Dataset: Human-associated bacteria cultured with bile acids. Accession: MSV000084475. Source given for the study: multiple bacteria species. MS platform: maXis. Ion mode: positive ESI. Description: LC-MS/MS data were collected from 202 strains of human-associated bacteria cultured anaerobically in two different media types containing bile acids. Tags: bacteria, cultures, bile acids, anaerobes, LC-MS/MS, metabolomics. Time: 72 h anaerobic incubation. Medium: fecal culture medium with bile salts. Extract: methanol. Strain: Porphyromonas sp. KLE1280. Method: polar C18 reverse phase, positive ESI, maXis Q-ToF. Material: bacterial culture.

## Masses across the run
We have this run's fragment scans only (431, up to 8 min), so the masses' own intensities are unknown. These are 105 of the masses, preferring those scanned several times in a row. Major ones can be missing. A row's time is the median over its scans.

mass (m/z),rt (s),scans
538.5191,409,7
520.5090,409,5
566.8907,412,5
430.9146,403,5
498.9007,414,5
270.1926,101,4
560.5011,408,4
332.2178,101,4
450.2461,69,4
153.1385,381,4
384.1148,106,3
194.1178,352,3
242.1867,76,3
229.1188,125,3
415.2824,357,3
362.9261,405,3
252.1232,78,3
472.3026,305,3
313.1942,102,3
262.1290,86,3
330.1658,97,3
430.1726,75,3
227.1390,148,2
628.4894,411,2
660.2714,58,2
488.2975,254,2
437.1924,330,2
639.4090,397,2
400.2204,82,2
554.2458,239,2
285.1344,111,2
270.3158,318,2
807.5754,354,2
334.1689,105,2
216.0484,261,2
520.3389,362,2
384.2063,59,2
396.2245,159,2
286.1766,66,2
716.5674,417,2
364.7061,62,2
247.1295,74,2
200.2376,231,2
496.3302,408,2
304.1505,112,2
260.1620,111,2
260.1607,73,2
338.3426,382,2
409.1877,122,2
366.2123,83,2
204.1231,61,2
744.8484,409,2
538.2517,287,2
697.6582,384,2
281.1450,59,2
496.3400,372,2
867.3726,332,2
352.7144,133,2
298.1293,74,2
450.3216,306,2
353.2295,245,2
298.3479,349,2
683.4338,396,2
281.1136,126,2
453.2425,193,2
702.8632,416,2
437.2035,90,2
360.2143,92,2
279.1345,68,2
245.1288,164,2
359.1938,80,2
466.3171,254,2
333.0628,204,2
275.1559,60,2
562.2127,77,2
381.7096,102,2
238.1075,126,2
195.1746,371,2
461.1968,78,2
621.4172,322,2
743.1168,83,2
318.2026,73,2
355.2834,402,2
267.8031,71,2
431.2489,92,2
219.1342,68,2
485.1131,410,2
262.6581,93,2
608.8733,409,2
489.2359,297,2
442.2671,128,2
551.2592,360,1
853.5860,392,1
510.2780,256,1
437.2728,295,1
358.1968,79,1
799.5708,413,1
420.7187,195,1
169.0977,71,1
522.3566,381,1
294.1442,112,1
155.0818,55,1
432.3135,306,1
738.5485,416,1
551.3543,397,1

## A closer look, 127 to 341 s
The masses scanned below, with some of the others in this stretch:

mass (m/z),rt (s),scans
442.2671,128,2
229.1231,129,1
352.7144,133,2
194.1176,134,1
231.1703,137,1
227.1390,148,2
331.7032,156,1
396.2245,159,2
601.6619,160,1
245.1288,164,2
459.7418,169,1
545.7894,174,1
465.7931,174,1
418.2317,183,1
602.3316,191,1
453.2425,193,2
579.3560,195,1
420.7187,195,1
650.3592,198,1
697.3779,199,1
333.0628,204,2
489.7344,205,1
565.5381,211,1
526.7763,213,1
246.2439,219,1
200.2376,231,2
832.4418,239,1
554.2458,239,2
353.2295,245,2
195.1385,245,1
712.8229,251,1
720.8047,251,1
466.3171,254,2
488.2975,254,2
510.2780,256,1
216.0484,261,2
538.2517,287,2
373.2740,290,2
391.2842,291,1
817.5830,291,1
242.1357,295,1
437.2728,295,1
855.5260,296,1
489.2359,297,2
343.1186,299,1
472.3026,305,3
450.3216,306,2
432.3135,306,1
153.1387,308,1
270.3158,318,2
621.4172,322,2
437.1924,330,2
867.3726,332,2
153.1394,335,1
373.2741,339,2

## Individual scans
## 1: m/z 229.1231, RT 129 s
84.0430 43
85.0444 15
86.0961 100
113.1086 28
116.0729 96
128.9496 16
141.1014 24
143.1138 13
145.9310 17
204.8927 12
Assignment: No confident formula. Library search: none.

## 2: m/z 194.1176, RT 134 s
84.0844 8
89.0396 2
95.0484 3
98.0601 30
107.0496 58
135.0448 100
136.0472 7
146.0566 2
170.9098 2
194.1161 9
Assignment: Ion formula C11H16NO2+; adduct and structure open. (p = 1.00).
Chance of each structure:
14% (4-carboxyphenyl)methyl-trimethylazanium, C[N+](C)(C)Cc1ccc(C(=O)O)cc1 as [M]+
3% 2-phenyl-2-(trimethylazaniumyl)acetate, C[N+](C)(C)C(C(=O)[O-])c1ccccc1 as [M+H]+
3% C[N+](C)(C)CC(=O)c1ccc(O)cc1 as [M]+ (in silico)
80% none of these
Assigned peaks:
194.1161 C11H16NO2+ precursor
135.0448 C8H7O2+ (loss of C3H9N)
107.0496 C7H7O+ (loss of C4H9NO)
98.0601 C5H8NO+ (loss of C6H8O)

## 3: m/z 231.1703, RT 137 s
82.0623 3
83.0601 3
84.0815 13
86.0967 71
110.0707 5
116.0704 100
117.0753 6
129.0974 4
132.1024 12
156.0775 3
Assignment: Ion C11H23N2O3+, likely [M+H]+ of C11H22N2O3; structure open. (p = 0.94).
Assigned peaks:
132.1024 C6H14NO2+ (loss of C5H9NO)
116.0704 C5H10NO2+
86.0967 C5H12N+
84.0815 C5H10N+

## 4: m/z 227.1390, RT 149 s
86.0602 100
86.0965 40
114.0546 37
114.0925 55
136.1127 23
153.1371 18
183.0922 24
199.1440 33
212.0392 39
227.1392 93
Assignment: [M+H]+ of C11H18N2O3. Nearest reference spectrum cyclo(L-Leu-L-4-Hyp), CC(C)CC1NC(=O)C2CC(O)CN2C1=O; the fit is partial, so an isomer is as likely.
Assigned peaks:
227.1392 C11H19N2O3+ precursor
199.1440 C10H19N2O2+ (loss of CO)
136.1127 C9H14N+ (loss of C2H5NO3)
114.0925 C6H12NO+
114.0546 C5H8NO2+
86.0965 C5H12N+
86.0602 C4H8NO+

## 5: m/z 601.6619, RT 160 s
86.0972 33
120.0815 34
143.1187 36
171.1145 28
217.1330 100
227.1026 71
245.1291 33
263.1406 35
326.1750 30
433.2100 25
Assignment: Low-mass fragments fit 143.1187 C7H15N2O+, 120.0815 C8H10N+, 86.0972 C5H12N+. Often a marker: 120.0815 (phenylalanine immonium), 86.0972 (leucine or isoleucine immonium); isomers are possible. No confident formula. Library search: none.

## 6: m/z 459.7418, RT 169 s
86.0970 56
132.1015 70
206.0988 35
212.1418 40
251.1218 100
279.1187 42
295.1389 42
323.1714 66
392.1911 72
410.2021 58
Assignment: Low-mass fragments fit 86.0970 C5H12N+. Often a marker: 86.0970 (leucine or isoleucine immonium); isomers are possible. No confident formula. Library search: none.

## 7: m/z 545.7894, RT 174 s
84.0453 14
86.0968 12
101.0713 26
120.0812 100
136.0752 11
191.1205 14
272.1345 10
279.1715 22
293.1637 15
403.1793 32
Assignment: Low-mass fragments fit 120.0812 C8H10N+, 101.0713 C4H9N2O+, 86.0968 C5H12N+, 84.0453 C4H6NO+. Often a marker: 120.0812 (phenylalanine immonium); isomers are possible. No confident formula. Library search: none.

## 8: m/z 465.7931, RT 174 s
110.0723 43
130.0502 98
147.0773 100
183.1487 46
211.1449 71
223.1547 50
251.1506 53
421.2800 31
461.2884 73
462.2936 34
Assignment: Low-mass fragments fit 130.0502 C5H8NO3+. No confident formula. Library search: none.

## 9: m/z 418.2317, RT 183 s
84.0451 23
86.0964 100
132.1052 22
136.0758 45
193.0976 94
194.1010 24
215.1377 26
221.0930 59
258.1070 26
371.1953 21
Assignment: Low-mass fragments fit 86.0964 C5H12N+, 84.0451 C4H6NO+. Often a marker: 86.0964 (leucine or isoleucine immonium), 84.0451 (glutamate or glutamine fragment); isomers are possible. No confident formula. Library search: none.

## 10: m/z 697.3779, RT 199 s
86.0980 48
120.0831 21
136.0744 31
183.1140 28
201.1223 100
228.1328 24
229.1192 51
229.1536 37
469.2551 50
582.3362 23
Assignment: Ion C39H47F2N8O2+; neutral C39H46F2N8O2, RDBE 20; structure open.
Assigned peaks:
229.1192 C11H13N6+
183.1140 C9H15N2O2+
120.0831 C5H11FNO+

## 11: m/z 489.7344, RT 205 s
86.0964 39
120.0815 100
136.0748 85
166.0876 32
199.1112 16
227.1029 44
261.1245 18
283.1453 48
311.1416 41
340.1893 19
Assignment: Low-mass fragments fit 166.0876 C9H12NO2+, 120.0815 C8H10N+, 86.0964 C5H12N+. Often a marker: 120.0815 (phenylalanine immonium), 86.0964 (leucine or isoleucine immonium); isomers are possible. No confident formula. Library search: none.

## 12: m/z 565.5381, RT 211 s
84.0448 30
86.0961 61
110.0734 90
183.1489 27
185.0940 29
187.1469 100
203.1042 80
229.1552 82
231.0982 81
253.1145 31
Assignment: Low-mass fragments fit 86.0961 C5H12N+, 84.0448 C4H6NO+. Often a marker: 86.0961 (leucine or isoleucine immonium), 84.0448 (glutamate or glutamine fragment); isomers are possible. No confident formula. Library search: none.

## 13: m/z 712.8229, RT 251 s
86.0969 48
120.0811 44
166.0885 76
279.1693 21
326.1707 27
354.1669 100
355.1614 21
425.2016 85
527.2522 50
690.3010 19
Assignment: Low-mass fragments fit 120.0811 C8H10N+, 86.0969 C5H12N+. Often a marker: 120.0811 (phenylalanine immonium), 86.0969 (leucine or isoleucine immonium); isomers are possible. No confident formula. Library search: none.

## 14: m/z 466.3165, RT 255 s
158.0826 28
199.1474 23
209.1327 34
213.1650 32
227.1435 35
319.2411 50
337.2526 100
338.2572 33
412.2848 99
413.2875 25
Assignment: Putatively glycocholic acid (C26H43NO6, [M+H]+): CC(CCC(O)=NCC(=O)O)C1CCC2C3C(O)CC4CC(O)CCC4(C)C3CC(O)C12C.
Assigned peaks:
412.2848 C26H38NO3+ (loss of 3 H2O)
337.2526 C24H33O+
319.2411 C24H31+
227.1435 C16H19O+
213.1650 C16H21+
209.1327 C16H17+

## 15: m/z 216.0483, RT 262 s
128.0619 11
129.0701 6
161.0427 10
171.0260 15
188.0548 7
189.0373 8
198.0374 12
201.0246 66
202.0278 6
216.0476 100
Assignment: Ion C12H10NOS+, likely [M+H]+ of C12H9NOS; structure open. (p = 0.97).
Assigned peaks:
216.0476 C12H10NOS+ precursor
201.0246 C11H7NOS+•
198.0374 C12H8NS+ (loss of H2O)
189.0373 C11H9OS+ (loss of HCN)
171.0260 C11H7S+ (loss of CH3NO)
161.0427 C10H9S+ (loss of C2HNO)
129.0701 C10H9+ (loss of C2HNOS)
128.0619 C10H8+•

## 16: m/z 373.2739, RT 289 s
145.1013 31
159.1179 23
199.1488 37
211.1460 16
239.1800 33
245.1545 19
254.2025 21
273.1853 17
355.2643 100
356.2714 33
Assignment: Ion formula C24H37O3+; adduct and structure open. (p = 1.00).
Assigned peaks:
356.2714 C24H36O2+•
355.2643 C24H35O2+ (loss of H2O)
273.1853 C18H25O2+
254.2025 C19H26+•
245.1545 C16H21O2+
239.1800 C18H23+
199.1488 C15H19+
159.1179 C12H15+
145.1013 C11H13+

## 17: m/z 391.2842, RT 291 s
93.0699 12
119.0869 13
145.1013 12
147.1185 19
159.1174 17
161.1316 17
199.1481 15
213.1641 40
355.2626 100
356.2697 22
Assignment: Ion formula C24H39O4+; adduct and structure open. (p = 1.00).
Assigned peaks:
355.2626 C24H35O2+ (loss of 2 H2O)
213.1641 C16H21+
199.1481 C15H19+
159.1174 C12H15+
145.1013 C11H13+
93.0699 C7H9+

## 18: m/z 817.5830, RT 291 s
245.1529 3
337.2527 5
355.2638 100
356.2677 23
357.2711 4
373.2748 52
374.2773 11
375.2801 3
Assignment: Ion formula C48H81O10+; adduct and structure open. (p = 1.00).
Assigned peaks:
373.2748 C24H37O3+
355.2638 C24H35O2+
337.2527 C24H33O+

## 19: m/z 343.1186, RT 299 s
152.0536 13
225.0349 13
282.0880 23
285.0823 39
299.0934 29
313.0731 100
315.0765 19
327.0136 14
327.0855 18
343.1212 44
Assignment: Ion C19H19O6+, likely [M+H]+ of C19H18O6; structure open. (p = 0.90).
Chance of each structure for C19H18O6 [M+H]+:
11% Scutellarein tetramethyl ether, COc1ccc(-c2cc(=O)c3c(OC)c(OC)c(OC)cc3o2)cc1
4% zapotin, COc1cccc(OC)c1-c1cc(=O)c2c(OC)c(OC)ccc2o1
85% none of these
Assigned peaks:
343.1212 C19H19O6+ precursor
327.0855 C18H15O6+ (loss of CH4)
313.0731 C17H13O6+ (loss of C2H6)
299.0934 C17H15O5+ (loss of C2H4O)
282.0880 C17H14O4+•

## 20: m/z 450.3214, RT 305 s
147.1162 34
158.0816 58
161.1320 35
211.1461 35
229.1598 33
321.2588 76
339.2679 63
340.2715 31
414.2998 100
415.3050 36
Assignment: Glycoursodeoxycholic acid, CC(CCC(=O)NCC(=O)O)C1CCC2C3C(O)CC4CC(O)CCC4(C)C3CCC12C or a close isomer (C26H43NO5, [M+H]+). (p = 0.96).
Chance of each structure for C26H43NO5 [M+H]+:
35% Glycoursodeoxycholic acid, CC(CCC(=O)NCC(=O)O)C1CCC2C3C(O)CC4CC(O)CCC4(C)C3CCC12C
10% glycodeoxycholic acid, CC(CCC(=O)NCC(=O)O)C1CCC2C3CCC4CC(O)CCC4(C)C3CC(O)C12C
5% Glycohyodeoxycholic acid, CC(CCC(=O)NCC(=O)O)C1CCC2C3CC(O)C4CC(O)CCC4(C)C3CCC12C
50% none of these
Assigned peaks:
414.2998 C26H40NO3+ (loss of 2 H2O)
339.2679 C24H35O+
321.2588 C24H33+
229.1598 C16H21O+
161.1320 C12H17+
158.0816 C7H12NO3+
147.1162 C11H15+

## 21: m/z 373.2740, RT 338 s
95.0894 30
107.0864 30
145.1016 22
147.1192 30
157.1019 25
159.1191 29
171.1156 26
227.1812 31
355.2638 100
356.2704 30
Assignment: Ion formula C24H37O3+; adduct and structure open. (p = 1.00).
Assigned peaks:
356.2704 C24H36O2+•
355.2638 C24H35O2+ (loss of H2O)
227.1812 C17H23+
157.1019 C12H13+
145.1016 C11H13+
107.0864 C8H11+

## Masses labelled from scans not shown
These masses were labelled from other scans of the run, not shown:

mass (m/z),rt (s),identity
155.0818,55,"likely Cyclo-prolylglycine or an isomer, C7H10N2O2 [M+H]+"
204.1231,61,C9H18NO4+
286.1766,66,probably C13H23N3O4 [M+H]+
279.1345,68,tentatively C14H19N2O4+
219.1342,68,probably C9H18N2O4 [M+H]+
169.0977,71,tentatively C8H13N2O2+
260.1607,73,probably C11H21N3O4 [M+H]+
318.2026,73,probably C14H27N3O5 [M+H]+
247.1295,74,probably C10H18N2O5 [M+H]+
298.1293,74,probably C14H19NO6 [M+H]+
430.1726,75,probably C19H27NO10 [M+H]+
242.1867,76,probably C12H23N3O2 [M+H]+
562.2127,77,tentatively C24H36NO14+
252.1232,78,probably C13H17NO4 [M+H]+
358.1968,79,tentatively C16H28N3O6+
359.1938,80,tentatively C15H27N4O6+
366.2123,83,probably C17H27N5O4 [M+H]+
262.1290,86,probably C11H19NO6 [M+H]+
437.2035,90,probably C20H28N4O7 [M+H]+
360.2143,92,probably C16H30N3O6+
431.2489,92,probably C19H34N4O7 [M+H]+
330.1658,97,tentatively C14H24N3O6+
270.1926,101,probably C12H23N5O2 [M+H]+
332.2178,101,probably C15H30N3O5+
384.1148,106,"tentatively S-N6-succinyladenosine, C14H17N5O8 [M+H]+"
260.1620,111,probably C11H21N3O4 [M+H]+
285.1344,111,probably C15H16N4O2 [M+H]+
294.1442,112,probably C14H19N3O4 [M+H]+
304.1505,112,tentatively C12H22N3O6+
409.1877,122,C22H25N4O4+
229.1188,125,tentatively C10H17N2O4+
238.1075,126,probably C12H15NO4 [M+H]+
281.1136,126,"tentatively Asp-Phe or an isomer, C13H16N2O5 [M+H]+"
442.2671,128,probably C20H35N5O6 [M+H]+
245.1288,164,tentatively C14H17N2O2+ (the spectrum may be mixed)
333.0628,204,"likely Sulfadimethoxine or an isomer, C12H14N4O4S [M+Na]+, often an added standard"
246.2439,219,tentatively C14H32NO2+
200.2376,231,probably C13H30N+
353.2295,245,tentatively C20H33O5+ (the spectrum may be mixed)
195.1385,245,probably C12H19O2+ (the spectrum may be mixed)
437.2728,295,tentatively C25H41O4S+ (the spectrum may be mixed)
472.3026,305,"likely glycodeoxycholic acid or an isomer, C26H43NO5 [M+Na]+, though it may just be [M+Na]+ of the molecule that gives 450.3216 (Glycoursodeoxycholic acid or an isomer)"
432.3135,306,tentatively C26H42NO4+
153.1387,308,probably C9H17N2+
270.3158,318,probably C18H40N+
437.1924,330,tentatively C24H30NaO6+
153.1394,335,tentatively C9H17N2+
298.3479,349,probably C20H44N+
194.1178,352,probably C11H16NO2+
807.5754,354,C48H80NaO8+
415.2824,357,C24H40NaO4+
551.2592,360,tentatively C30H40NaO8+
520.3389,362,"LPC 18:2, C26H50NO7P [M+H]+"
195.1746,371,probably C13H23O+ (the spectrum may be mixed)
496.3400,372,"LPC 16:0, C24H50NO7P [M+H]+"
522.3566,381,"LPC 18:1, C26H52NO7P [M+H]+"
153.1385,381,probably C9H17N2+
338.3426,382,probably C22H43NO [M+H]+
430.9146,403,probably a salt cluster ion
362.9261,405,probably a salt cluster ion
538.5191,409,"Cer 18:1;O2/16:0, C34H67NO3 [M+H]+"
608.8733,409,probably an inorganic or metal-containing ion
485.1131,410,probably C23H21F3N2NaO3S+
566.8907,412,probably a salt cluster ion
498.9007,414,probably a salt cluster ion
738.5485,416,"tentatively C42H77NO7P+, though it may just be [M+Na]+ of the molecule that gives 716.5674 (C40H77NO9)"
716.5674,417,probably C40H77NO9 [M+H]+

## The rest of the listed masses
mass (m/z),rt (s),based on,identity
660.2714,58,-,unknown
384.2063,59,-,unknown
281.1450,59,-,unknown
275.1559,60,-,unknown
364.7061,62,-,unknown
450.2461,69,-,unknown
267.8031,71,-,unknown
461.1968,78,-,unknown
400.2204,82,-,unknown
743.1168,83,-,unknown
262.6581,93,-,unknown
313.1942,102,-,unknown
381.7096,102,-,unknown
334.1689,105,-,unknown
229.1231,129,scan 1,unknown
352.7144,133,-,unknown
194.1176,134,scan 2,C11H16NO2+
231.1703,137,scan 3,probably C11H22N2O3 [M+H]+
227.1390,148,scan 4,"tentatively cyclo(L-Leu-L-4-Hyp) or an isomer, C11H18N2O3 [M+H]+"
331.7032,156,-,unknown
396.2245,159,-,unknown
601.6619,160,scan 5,unknown
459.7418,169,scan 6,unknown
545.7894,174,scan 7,unknown
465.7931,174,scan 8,unknown
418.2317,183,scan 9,unknown
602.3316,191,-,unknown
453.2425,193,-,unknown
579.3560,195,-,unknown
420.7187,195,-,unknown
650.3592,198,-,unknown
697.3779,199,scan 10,C39H47F2N8O2+
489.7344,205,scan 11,unknown
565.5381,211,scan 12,unknown
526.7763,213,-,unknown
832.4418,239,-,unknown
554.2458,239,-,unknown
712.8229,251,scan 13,unknown
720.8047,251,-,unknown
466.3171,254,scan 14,"putatively glycocholic acid, C26H43NO6 [M+H]+"
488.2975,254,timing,probably [M+Na]+ of the molecule that gives 466.3171 (putatively glycocholic acid)
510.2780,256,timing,probably [M+2Na-H]+ of the molecule that gives 466.3171 (putatively glycocholic acid)
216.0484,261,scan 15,probably C12H9NOS [M+H]+
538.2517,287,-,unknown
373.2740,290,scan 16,C24H37O3+
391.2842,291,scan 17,C24H39O4+
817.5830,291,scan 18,C48H81O10+
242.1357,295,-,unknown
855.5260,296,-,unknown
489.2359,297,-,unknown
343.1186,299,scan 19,probably C19H18O6 [M+H]+
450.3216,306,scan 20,"Glycoursodeoxycholic acid or an isomer, C26H43NO5 [M+H]+"
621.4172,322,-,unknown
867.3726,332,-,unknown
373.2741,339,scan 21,C24H37O3+
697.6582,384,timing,probably [2M+Na]+ of the molecule that gives 338.3426 (C22H43NO)
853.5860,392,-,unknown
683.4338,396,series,"likely a PEG-type polymer or detergent, in a series 44.026 Da apart in neutral mass"
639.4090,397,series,"likely a PEG-type polymer or detergent, in a series 44.026 Da apart in neutral mass"
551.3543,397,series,"likely a PEG-type polymer or detergent, in a series 44.026 Da apart in neutral mass"
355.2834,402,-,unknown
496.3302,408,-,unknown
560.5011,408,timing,probably [M+Na]+ of the molecule that gives 538.5191 (Cer 18:1;O2/16:0)
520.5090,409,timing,probably [M+H-H2O]+ of the molecule that gives 538.5191 (Cer 18:1;O2/16:0)
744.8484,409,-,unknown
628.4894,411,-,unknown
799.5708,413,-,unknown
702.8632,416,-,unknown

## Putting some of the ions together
- At 254 s, 3 masses probably come from one molecule, putatively glycocholic acid (C26H43NO6): 466.3171 [M+H]+, 488.2975 [M+Na]+ and 510.2780 [M+2Na-H]+.
- At 382 s, 2 masses probably come from one molecule, C22H43NO: 338.3426 [M+H]+ and 697.6582 [2M+Na]+.
- At 409 s, 3 masses probably come from one molecule, Cer 18:1;O2/16:0 (C34H67NO3): 538.5191 [M+H]+, 560.5011 [M+Na]+ and 520.5090 [M+H-H2O]+.